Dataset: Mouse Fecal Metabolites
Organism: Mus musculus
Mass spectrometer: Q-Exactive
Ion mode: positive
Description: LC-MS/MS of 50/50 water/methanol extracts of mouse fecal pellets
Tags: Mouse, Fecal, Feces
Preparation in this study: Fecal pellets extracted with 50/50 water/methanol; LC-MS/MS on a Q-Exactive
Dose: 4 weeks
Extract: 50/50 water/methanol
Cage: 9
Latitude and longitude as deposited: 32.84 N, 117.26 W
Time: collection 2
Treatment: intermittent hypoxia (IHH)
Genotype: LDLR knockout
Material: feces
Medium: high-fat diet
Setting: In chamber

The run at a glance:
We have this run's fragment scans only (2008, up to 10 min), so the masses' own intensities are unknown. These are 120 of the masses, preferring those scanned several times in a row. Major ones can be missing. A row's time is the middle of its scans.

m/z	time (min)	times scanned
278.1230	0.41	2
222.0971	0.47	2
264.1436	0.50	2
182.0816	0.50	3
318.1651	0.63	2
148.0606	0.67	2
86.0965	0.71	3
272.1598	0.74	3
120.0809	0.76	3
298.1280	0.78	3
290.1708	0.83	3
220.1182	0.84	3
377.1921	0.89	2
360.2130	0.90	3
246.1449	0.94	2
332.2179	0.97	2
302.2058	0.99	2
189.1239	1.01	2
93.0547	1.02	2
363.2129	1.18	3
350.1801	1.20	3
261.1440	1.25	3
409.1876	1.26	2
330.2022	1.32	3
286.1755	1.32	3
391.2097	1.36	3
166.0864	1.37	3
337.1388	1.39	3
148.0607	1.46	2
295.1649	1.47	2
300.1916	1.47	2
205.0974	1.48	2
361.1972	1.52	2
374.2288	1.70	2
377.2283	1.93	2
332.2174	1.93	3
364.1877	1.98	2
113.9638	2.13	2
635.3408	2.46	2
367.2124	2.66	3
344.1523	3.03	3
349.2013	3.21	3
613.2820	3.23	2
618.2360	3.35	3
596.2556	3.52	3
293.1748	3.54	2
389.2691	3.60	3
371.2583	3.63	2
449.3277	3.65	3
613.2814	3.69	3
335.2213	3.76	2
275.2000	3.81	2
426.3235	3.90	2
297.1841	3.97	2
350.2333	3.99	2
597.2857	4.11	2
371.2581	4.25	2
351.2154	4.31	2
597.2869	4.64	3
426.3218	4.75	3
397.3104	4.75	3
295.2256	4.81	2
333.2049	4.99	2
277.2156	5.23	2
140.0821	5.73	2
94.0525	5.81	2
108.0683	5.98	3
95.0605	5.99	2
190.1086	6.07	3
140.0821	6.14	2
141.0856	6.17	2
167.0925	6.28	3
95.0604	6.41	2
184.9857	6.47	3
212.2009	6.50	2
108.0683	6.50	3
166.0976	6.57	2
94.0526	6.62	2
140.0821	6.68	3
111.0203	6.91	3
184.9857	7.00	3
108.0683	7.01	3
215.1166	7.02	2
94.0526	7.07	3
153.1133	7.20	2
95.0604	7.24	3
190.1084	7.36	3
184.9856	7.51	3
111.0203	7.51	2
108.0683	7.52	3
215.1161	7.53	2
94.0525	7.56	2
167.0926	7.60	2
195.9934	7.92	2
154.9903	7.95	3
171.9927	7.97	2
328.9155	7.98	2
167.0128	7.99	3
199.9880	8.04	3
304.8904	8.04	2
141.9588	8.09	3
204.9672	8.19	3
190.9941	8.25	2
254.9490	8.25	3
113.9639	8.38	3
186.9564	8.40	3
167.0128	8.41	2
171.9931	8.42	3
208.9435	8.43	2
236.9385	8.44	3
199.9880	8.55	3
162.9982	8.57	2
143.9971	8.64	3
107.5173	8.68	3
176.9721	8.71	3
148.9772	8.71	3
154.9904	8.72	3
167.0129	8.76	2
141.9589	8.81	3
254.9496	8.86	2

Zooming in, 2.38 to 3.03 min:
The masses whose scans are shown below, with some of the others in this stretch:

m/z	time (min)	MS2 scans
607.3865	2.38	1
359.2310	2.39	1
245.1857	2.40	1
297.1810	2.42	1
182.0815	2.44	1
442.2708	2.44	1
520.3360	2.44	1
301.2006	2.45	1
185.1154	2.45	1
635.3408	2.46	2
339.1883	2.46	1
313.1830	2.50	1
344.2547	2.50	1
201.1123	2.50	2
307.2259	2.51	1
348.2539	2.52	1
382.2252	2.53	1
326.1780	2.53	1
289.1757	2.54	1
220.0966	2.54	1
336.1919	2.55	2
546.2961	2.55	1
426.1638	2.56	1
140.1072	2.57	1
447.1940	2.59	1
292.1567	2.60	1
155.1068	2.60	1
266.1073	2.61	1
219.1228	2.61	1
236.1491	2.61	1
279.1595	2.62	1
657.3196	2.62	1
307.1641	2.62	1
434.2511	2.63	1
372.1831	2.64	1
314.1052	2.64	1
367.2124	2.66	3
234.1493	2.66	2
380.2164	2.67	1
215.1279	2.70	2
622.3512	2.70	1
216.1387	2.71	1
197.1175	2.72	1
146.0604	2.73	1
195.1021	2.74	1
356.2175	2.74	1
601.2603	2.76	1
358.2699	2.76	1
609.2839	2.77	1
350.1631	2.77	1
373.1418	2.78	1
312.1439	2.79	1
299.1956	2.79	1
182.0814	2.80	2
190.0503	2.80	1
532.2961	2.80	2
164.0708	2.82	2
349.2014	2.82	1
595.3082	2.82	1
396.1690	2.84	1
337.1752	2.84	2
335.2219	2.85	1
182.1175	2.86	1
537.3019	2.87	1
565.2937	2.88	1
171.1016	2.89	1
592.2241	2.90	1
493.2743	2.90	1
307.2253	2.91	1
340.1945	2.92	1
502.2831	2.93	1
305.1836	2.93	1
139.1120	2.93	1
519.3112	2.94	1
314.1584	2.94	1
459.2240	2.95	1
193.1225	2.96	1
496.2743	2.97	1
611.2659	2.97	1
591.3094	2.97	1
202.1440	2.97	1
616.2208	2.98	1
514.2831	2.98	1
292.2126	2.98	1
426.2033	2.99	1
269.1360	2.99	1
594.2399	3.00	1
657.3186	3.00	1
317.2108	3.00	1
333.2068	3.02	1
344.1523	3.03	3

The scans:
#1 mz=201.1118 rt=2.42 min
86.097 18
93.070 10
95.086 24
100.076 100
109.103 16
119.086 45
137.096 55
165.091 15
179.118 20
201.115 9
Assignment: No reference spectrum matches. Formula: undetermined. Mass differences fit 2 H2O to 165.091, CH2O2 + H2O to 137.096. Fragments with one fitting formula: 95.086 C7H11+, 93.070 C7H9+.

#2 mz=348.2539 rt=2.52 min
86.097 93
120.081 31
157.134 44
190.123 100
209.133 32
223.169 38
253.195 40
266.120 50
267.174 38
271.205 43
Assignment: Ion formula probably C21H34NO3+. Confidence 0.82.
Peak formulas, by exact mass:
  271.205 C19H27O+
  267.174 C19H23O+
  253.195 C19H25+
  223.169 C14H23O2+
  190.123 C12H16NO+

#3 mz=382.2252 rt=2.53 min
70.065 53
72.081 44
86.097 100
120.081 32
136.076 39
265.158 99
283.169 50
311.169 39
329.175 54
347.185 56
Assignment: Ion formula probably C20H32NO6+. This scan alone may not settle the call. Confidence 0.66.
Peak formulas, by exact mass:
  347.185 C20H27O5+
  329.175 C20H25O4+
  283.169 C19H23O2+
  265.158 C19H21O+

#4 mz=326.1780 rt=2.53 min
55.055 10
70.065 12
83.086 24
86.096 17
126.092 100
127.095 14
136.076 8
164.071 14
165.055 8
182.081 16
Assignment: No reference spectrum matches. Tentative formulas, best first: C17H28NO3S+ 0.52. Assuming C17H28NO3S+: assigned product ions: 182.081 C9H12NO3+, 165.055 C9H9O3+, 164.071 C9H10NO2+, 136.076 C8H10NO+, 126.092 C7H12NO+, 86.096 C5H12N+, 83.086 C6H11+, 70.065 C4H8N+, 55.055 C4H7+.

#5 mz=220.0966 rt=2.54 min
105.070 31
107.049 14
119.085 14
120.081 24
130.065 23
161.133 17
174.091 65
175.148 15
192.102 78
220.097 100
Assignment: The ion is C12H14NO3+. Confidence 0.98.
Peak formulas, by exact mass:
  220.097 C12H14NO3+ precursor
  192.102 C11H14NO2+
  174.091 C11H12NO+
  130.065 C9H8N+
  120.081 C8H10N+
  119.085 C9H11+
  107.049 C7H7O+
  105.070 C8H9+

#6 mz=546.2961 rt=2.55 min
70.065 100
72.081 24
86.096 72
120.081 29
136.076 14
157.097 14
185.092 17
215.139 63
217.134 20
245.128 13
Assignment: Likely formula C27H39N5O7 ([M+H]+, ion C27H40N5O7+). Confidence 0.97. Class: Polypeptides.
Candidates for C27H39N5O7 [M+H]+, with the chance of each:
  CC(C)C(NC(=O)C1CCCN1C(=O)C(CO)NC(=O)C1CCCN1C(=O)C(N)Cc1ccccc1)C(=O)O (in silico): 22%
  not listed: 78%
Peak formulas, by exact mass:
  245.128 C14H17N2O2+
  217.134 C13H17N2O+
  215.139 C10H19N2O3+
  185.092 C8H13N2O3+
  157.097 C7H13N2O2+
  136.076 C8H10NO+
  120.081 C8H10N+
  86.096 C5H12N+
  72.081 C4H10N+
  70.065 C4H8N+

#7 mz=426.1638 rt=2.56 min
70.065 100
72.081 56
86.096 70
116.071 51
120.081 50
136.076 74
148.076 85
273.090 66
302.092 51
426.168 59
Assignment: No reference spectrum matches. Formula: undetermined. Fragments with one fitting formula: 120.081 C8H10N+, 116.071 C5H10NO2+, 86.096 C5H12N+, 72.081 C4H10N+, 70.065 C4H8N+. Possible markers: 120.081 (phenylalanine immonium), 86.096 (leucine or isoleucine immonium), 70.065 (proline immonium).

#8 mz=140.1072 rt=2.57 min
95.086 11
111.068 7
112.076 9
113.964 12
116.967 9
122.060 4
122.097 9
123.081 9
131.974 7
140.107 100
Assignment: The ion is C8H14NO+. Confidence 0.91.
Peak formulas, by exact mass:
  140.107 C8H14NO+ precursor
  123.081 C8H11O+
  122.097 C8H12N+
  112.076 C6H10NO+
  95.086 C7H11+

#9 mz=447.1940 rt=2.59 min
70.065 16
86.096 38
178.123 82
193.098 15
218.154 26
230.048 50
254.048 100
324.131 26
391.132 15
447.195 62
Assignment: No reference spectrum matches. Tentative formulas, best first: C23H31N2O5S+ 0.21. Mass differences fit C4H8 to 391.132. Fragments with one fitting formula: 86.096 C5H12N+, 70.065 C4H8N+. Possible markers: 86.096 (leucine or isoleucine immonium), 70.065 (proline immonium).

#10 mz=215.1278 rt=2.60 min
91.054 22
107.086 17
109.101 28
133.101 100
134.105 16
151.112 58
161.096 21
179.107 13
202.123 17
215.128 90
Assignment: The ion is C11H19O4+. Confidence 1.00.
Peak formulas, by exact mass:
  215.128 C11H19O4+ precursor
  179.107 C11H15O2+
  161.096 C11H13O+
  151.112 C10H15O+
  133.101 C10H13+
  109.101 C8H13+
  107.086 C8H11+
  91.054 C7H7+

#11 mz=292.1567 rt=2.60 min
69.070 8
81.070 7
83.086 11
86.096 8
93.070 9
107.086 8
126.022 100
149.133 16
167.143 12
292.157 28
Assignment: Tentatively the lipid FA 11:1 amide of taurine (C13H25NO4S, [M+H]+). Confidence 0.78.
Peak formulas, by exact mass:
  292.157 C13H26NO4S+ precursor
  167.143 C11H19O+
  149.133 C11H17+
  126.022 C2H8NO3S+
  107.086 C8H11+
  93.070 C7H9+
  86.096 C5H12N+
  83.086 C6H11+
  81.070 C6H9+
  69.070 C5H9+

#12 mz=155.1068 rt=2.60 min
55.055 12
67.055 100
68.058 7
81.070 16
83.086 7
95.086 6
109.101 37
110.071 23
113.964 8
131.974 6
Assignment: The ion is C9H15O2+. Possibly formed in the source. Confidence 1.00.
Peak formulas, by exact mass:
  109.101 C8H13+
  95.086 C7H11+
  83.086 C6H11+
  81.070 C6H9+
  67.055 C5H7+
  55.055 C4H7+

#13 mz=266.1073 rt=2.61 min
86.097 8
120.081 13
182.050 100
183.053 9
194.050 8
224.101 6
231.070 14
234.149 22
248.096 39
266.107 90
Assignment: Tentatively CSc1nc(NCC=C(C)CO)c2[nH]cnc2n1 (C11H15N5OS, [M+H]+). Confidence 0.68. Class: Imidazopyrimidines.
Candidates for C11H15N5OS [M+H]+, with the chance of each:
  CSc1nc(NCC=C(C)CO)c2[nH]cnc2n1: 68%
  not listed: 32%
Peak formulas, by exact mass:
  266.107 C11H16N5OS+ precursor
  248.096 C11H14N5S+
  231.070 C11H11N4S+
  194.050 C7H8N5S+
  182.050 C6H8N5S+
  120.081 C8H10N+
  86.097 C5H12N+

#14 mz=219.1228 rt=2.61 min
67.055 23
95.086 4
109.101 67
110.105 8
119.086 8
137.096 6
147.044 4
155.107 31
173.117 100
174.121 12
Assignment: Likely formula C10H18O5 ([M+H]+, ion C10H19O5+). Confidence 0.99.
Candidates for C10H18O5 [M+H]+, with the chance of each:
  2-Hydroxydecanedioic acid, O=C(O)CCCCCCCC(O)C(=O)O: 44%
  not listed: 56%
Peak formulas, by exact mass:
  173.117 C9H17O3+
  155.107 C9H15O2+
  137.096 C9H13O+
  119.086 C9H11+
  109.101 C8H13+
  67.055 C5H7+

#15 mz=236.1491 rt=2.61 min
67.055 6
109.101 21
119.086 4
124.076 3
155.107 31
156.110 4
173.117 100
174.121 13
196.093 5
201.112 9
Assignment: Appears at about the same time as scan 14, and the two masses fit one molecule, C10H18O5, as [M+H]+ there and [M+NH4]+ here. So this ion is probably C10H22NO5+.
Candidates for C10H18O5 [M+NH4]+, with the chance of each:
  2-Hydroxydecanedioic acid, O=C(O)CCCCCCCC(O)C(=O)O: 24%
  not listed: 76%
Peak formulas, by exact mass:
  201.112 C10H17O4+
  173.117 C9H17O3+
  155.107 C9H15O2+
  109.101 C8H13+
  67.055 C5H7+

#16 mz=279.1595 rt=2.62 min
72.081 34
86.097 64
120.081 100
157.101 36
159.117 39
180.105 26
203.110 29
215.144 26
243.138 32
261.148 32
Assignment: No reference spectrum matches. Formula: undetermined. Mass differences fit H2O to 261.148, 2 H2O to 243.138, CH2O2 + H2O to 215.144. Fragments with one fitting formula: 159.117 C12H15+, 157.101 C12H13+, 120.081 C8H10N+, 86.097 C5H12N+, 72.081 C4H10N+. Possible markers: 120.081 (phenylalanine immonium), 86.097 (leucine or isoleucine immonium).

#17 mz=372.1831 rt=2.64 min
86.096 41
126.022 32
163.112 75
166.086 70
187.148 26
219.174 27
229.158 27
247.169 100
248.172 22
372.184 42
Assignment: Likely formula C18H29NO5S ([M+H]+, ion C18H30NO5S+). Confidence 0.77.
Peak formulas, by exact mass:
  372.184 C18H30NO5S+ precursor
  247.169 C16H23O2+
  229.158 C16H21O+
  219.174 C15H23O+
  187.148 C14H19+
  166.086 C9H12NO2+
  163.112 C11H15O+
  126.022 C2H8NO3S+
  86.096 C5H12N+

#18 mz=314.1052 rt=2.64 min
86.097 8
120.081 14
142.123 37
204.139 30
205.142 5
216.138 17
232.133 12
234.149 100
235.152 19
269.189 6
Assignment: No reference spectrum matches. Tentative formulas, best first: C14H20NO5S+ 0.38. Mass differences fit SO3 to 234.149. Fragments with one fitting formula: 120.081 C8H10N+, 86.097 C5H12N+.

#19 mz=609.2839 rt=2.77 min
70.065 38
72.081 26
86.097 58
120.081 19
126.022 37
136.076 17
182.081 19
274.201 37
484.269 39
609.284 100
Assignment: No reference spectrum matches. Formula: undetermined. Fragments with one fitting formula: 120.081 C8H10N+, 86.097 C5H12N+, 72.081 C4H10N+, 70.065 C4H8N+. Possible markers: 120.081 (phenylalanine immonium), 86.097 (leucine or isoleucine immonium), 70.065 (proline immonium).

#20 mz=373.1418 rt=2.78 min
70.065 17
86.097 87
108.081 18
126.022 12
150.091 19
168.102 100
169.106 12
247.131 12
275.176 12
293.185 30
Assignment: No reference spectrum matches. Tentative formulas, best first: C16H25N2O6S+ 0.10. Mass differences fit SO3 to 293.185. Fragments with one fitting formula: 108.081 C7H10N+, 86.097 C5H12N+, 70.065 C4H8N+. Possible markers: 86.097 (leucine or isoleucine immonium), 70.065 (proline immonium).

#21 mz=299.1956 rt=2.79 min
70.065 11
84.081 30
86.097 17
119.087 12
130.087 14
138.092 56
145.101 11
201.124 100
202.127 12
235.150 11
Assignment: Ion formula probably C15H27N2O4+. Confidence 0.50.
Peak formulas, by exact mass:
  201.124 C9H17N2O3+
  145.101 C11H13+
  138.092 C8H12NO+
  130.087 C6H12NO2+
  86.097 C5H12N+
  84.081 C5H10N+
  70.065 C4H8N+

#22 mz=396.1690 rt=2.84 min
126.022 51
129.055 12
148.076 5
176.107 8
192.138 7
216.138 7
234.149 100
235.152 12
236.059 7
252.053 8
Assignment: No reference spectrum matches. Tentative formulas, best first: C16H30NO8S+ 0.46.

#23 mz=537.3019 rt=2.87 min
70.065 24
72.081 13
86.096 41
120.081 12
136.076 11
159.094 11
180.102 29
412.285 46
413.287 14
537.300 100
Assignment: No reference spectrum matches. Formula: undetermined. Fragments with one fitting formula: 120.081 C8H10N+, 86.096 C5H12N+, 72.081 C4H10N+, 70.065 C4H8N+. Possible markers: 120.081 (phenylalanine immonium), 86.096 (leucine or isoleucine immonium), 70.065 (proline immonium).

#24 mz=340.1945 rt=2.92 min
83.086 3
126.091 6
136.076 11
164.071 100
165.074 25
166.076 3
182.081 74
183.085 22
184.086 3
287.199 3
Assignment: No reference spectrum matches. Tentative formulas, best first: C18H30NO3S+ 0.70. Top candidate: [M+H]+ of C18H29NO3S. Assuming C18H30NO3S+: fragments: 182.081 C9H12NO3+, 164.071 C9H10NO2+, 136.076 C8H10NO+, 126.091 C7H12NO+.

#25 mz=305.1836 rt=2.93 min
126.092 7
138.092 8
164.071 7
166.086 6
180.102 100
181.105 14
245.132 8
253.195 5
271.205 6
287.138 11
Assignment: Ion formula probably C17H25N2O3+. This scan alone may not settle the call. Confidence 0.70.
Peak formulas, by exact mass:
  180.102 C10H14NO2+
  166.086 C9H12NO2+
  164.071 C9H10NO2+
  138.092 C8H12NO+
  126.092 C7H12NO+

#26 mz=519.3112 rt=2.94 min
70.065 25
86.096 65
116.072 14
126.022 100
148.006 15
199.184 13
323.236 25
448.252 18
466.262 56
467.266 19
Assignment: Ion formula probably C25H47N2O7S+. Confidence 0.63.
Candidates for C25H43NO7S [M+NH4]+, with the chance of each:
  CC(CC(=O)NCCS(=O)(=O)O)C1CCC2C3C(O)C(O)C4CC(O)CCC4(C)C3CCC12C (in silico): 11%
  not listed: 89%
Peak formulas, by exact mass:
  466.262 C25H40NO5S+
  448.252 C25H38NO4S+
  148.006 C4H6NO3S+
  126.022 C2H8NO3S+
  86.096 C5H12N+
  70.065 C4H8N+

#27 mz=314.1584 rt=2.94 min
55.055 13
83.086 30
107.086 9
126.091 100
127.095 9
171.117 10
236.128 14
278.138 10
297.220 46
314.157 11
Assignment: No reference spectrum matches. Formula: undetermined. Fragments with one fitting formula: 171.117 C13H15+, 107.086 C8H11+, 83.086 C6H11+, 55.055 C4H7+.

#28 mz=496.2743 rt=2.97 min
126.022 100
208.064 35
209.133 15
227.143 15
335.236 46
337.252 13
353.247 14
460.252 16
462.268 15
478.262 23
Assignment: The ion is C26H42NO6S+. Confidence 1.00. Class: Steroids and steroid derivatives.
Peak formulas, by exact mass:
  478.262 C26H40NO5S+
  460.252 C26H38NO4S+
  353.247 C24H33O2+
  337.252 C24H33O+
  335.236 C24H31O+
  227.143 C16H19O+
  209.133 C16H17+
  208.064 C7H14NO4S+
  126.022 C2H8NO3S+

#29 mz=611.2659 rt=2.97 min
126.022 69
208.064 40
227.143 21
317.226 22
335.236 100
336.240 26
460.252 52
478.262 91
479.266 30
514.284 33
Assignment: Likely formula C26H43NO10S2 ([M+NH4]+, ion C26H47N2O10S2+). Confidence 0.84. Class: Steroids and steroid derivatives.
Peak formulas, by exact mass:
  514.284 C26H44NO7S+
  460.252 C22H38NO9+
  227.143 C16H19O+
  208.064 C7H14NO4S+
  126.022 C2H8NO3S+

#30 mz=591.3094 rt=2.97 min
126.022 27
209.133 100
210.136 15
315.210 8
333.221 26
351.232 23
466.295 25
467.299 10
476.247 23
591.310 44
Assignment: The ion is C31H47N2O7S+. Confidence 0.92. Class: Steroids and steroid derivatives.
Peak formulas, by exact mass:
  591.310 C31H47N2O7S+ precursor
  466.295 C29H40NO4+
  126.022 C2H8NO3S+

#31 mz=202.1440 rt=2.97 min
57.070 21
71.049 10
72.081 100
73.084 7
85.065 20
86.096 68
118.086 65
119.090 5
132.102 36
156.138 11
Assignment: Likely formula C10H19NO3 ([M+H]+, ion C10H20NO3+). Confidence 0.99. Class: Carboxylic acids and derivatives.
Peak formulas, by exact mass:
  156.138 C9H18NO+
  132.102 C6H14NO2+
  118.086 C5H12NO2+
  86.096 C5H12N+
  85.065 C5H9O+
  72.081 C4H10N+
  71.049 C4H7O+
  57.070 C4H9+

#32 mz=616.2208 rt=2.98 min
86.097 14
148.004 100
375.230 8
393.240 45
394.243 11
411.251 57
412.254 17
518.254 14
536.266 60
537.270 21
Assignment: Comes out with scan 29, and the two masses fit one molecule, C26H43NO10S2, as [M+NH4]+ there and [M+Na]+ here. That would make the ion C26H43NNaO10S2+.
Candidates for C26H43NO10S2 [M+Na]+, with the chance of each:
  CC(CCC(=O)NCCS(=O)(=O)O)C1CCC2C3C(=O)CC4CC(OS(=O)(=O)O)CCC4(C)C3CC(O)C12C (in silico): 7%
  CC(CCC(=O)NCCS(=O)(=O)O)C1CCC2C3C(OS(=O)(=O)O)CC4CC(=O)CCC4(C)C3CC(O)C12C (in silico): 4%
  not listed: 89%
Peak formulas, by exact mass:
  536.266 C26H43NNaO7S+
  518.254 C26H41NNaO6S+
  411.251 C24H36NaO4+
  86.097 C5H12N+

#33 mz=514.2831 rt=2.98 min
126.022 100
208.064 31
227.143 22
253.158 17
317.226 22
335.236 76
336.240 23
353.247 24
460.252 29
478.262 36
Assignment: The ion is C26H44NO7S+. Confidence 1.00. Class: Steroids and steroid derivatives.
Peak formulas, by exact mass:
  478.262 C26H40NO5S+
  460.252 C26H38NO4S+
  353.247 C24H33O2+
  335.236 C24H31O+
  317.226 C24H29+
  253.158 C18H21O+
  227.143 C16H19O+
  208.064 C7H14NO4S+
  126.022 C2H8NO3S+

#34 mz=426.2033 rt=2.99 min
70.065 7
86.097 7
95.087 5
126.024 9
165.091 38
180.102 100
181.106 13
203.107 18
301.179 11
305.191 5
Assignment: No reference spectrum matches. Tentative formulas, best first: C23H28N3O5+ 0.24. Fragments with one fitting formula: 95.087 C7H11+, 86.097 C5H12N+, 70.065 C4H8N+.

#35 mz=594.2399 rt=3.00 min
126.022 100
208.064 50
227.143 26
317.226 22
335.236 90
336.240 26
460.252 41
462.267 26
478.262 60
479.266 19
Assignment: Comes out with scan 29, and the two masses fit one molecule, C26H43NO10S2, as [M+NH4]+ there and [M+H]+ here. So this ion is probably C26H44NO10S2+.
Peak formulas, by exact mass:
  478.262 C22H40NO10+
  460.252 C22H38NO9+
  335.236 C24H31O+
  317.226 C24H29+
  227.143 C16H19O+
  208.064 C7H14NO4S+
  126.022 C2H8NO3S+

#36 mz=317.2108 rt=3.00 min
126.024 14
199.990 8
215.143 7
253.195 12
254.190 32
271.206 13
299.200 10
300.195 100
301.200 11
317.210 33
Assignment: The ion is C20H29O3+. This scan alone may not settle the call. Much of the strong signal is not assigned to this ion.

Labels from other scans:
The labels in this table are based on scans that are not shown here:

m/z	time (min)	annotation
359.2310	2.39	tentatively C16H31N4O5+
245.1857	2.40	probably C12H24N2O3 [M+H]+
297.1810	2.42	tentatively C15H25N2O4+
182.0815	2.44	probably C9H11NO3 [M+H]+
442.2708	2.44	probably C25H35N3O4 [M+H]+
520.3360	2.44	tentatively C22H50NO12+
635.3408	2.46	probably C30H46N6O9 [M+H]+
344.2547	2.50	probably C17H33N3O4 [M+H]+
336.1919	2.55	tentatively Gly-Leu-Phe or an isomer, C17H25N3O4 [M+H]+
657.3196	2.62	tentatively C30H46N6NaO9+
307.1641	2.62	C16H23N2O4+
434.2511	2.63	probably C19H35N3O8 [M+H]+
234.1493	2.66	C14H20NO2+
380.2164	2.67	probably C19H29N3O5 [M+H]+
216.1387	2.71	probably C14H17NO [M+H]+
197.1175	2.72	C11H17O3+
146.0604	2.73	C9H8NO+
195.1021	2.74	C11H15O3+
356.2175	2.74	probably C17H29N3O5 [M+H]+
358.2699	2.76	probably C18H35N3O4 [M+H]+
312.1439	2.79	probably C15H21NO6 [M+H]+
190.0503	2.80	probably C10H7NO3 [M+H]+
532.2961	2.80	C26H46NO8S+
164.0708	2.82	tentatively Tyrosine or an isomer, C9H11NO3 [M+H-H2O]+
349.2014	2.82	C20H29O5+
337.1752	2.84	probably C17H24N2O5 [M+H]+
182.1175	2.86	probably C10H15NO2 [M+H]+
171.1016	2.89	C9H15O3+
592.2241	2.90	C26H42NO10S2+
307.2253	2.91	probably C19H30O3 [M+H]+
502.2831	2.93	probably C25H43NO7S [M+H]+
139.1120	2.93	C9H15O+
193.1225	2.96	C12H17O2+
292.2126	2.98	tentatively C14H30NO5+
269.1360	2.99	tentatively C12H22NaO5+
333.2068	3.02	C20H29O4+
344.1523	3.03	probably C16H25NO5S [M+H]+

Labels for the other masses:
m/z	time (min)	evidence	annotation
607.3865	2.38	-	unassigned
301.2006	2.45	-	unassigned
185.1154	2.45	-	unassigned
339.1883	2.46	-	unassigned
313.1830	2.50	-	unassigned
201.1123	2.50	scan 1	unassigned
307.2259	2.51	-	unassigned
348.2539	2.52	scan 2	tentatively C21H34NO3+
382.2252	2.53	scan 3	tentatively C20H32NO6+
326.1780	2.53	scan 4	unassigned
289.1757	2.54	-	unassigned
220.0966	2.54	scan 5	C12H14NO3+
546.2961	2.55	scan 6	probably C27H39N5O7 [M+H]+
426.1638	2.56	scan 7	unassigned
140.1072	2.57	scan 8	C8H14NO+
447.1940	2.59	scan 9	unassigned
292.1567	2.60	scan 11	tentatively FA 11:1 amide of taurine, C13H25NO4S [M+H]+
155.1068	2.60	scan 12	C9H15O2+
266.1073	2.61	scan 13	tentatively CSc1nc(NCC=C(C)CO)c2[nH]cnc2n1, C11H15N5OS [M+H]+
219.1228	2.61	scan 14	probably C10H18O5 [M+H]+
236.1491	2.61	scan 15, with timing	probably [M+NH4]+ of the molecule that gives 219.1228 (C10H18O5)
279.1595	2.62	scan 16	unassigned
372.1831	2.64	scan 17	probably C18H29NO5S [M+H]+
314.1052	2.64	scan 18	unassigned
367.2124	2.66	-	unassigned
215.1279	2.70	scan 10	C11H19O4+
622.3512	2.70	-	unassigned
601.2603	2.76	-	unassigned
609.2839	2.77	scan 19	unassigned
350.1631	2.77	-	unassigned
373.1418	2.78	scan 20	unassigned
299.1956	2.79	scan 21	tentatively C15H27N2O4+
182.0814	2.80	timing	probably [M+H]+ of the molecule that gives 164.0708 (tentatively Tyrosine or an isomer)
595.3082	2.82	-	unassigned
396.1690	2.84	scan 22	unassigned
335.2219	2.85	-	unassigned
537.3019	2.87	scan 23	unassigned
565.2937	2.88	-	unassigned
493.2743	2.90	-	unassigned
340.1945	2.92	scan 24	unassigned
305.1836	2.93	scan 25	tentatively C17H25N2O3+
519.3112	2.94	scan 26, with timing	probably [M+NH4]+ of the molecule that gives 502.2831 (C25H43NO7S)
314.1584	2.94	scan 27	unassigned
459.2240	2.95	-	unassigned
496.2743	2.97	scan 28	C26H42NO6S+
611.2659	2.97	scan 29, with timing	probably [M+NH4]+ of the molecule that gives 594.2399 (C26H43NO10S2)
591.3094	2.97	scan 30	C31H47N2O7S+
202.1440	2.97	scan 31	probably C10H19NO3 [M+H]+
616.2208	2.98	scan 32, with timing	probably [M+Na]+ of the molecule that gives 594.2399 (C26H43NO10S2)
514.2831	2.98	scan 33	C26H44NO7S+
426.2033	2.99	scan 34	unassigned
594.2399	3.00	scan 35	probably C26H43NO10S2 [M+H]+
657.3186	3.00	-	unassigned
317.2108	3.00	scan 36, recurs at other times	probably C20H29O3+ (the spectrum may be mixed) (perhaps background, or a peak's tail)

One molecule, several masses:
- At 2.61 min, 2 masses probably come from one molecule, C10H18O5: 219.1228 [M+H]+ and 236.1491 [M+NH4]+.
- At 2.82 min, 2 masses probably come from one molecule, tentatively Tyrosine or an isomer (C9H11NO3): 164.0708 [M+H-H2O]+ and 182.0814 [M+H]+.
- At 2.93 min, 2 masses probably come from one molecule, C25H43NO7S: 502.2831 [M+H]+ and 519.3112 [M+NH4]+.
- At 3.00 min, 3 masses probably come from one molecule, C26H43NO10S2: 594.2399 [M+H]+, 616.2208 [M+Na]+ and 611.2659 [M+NH4]+.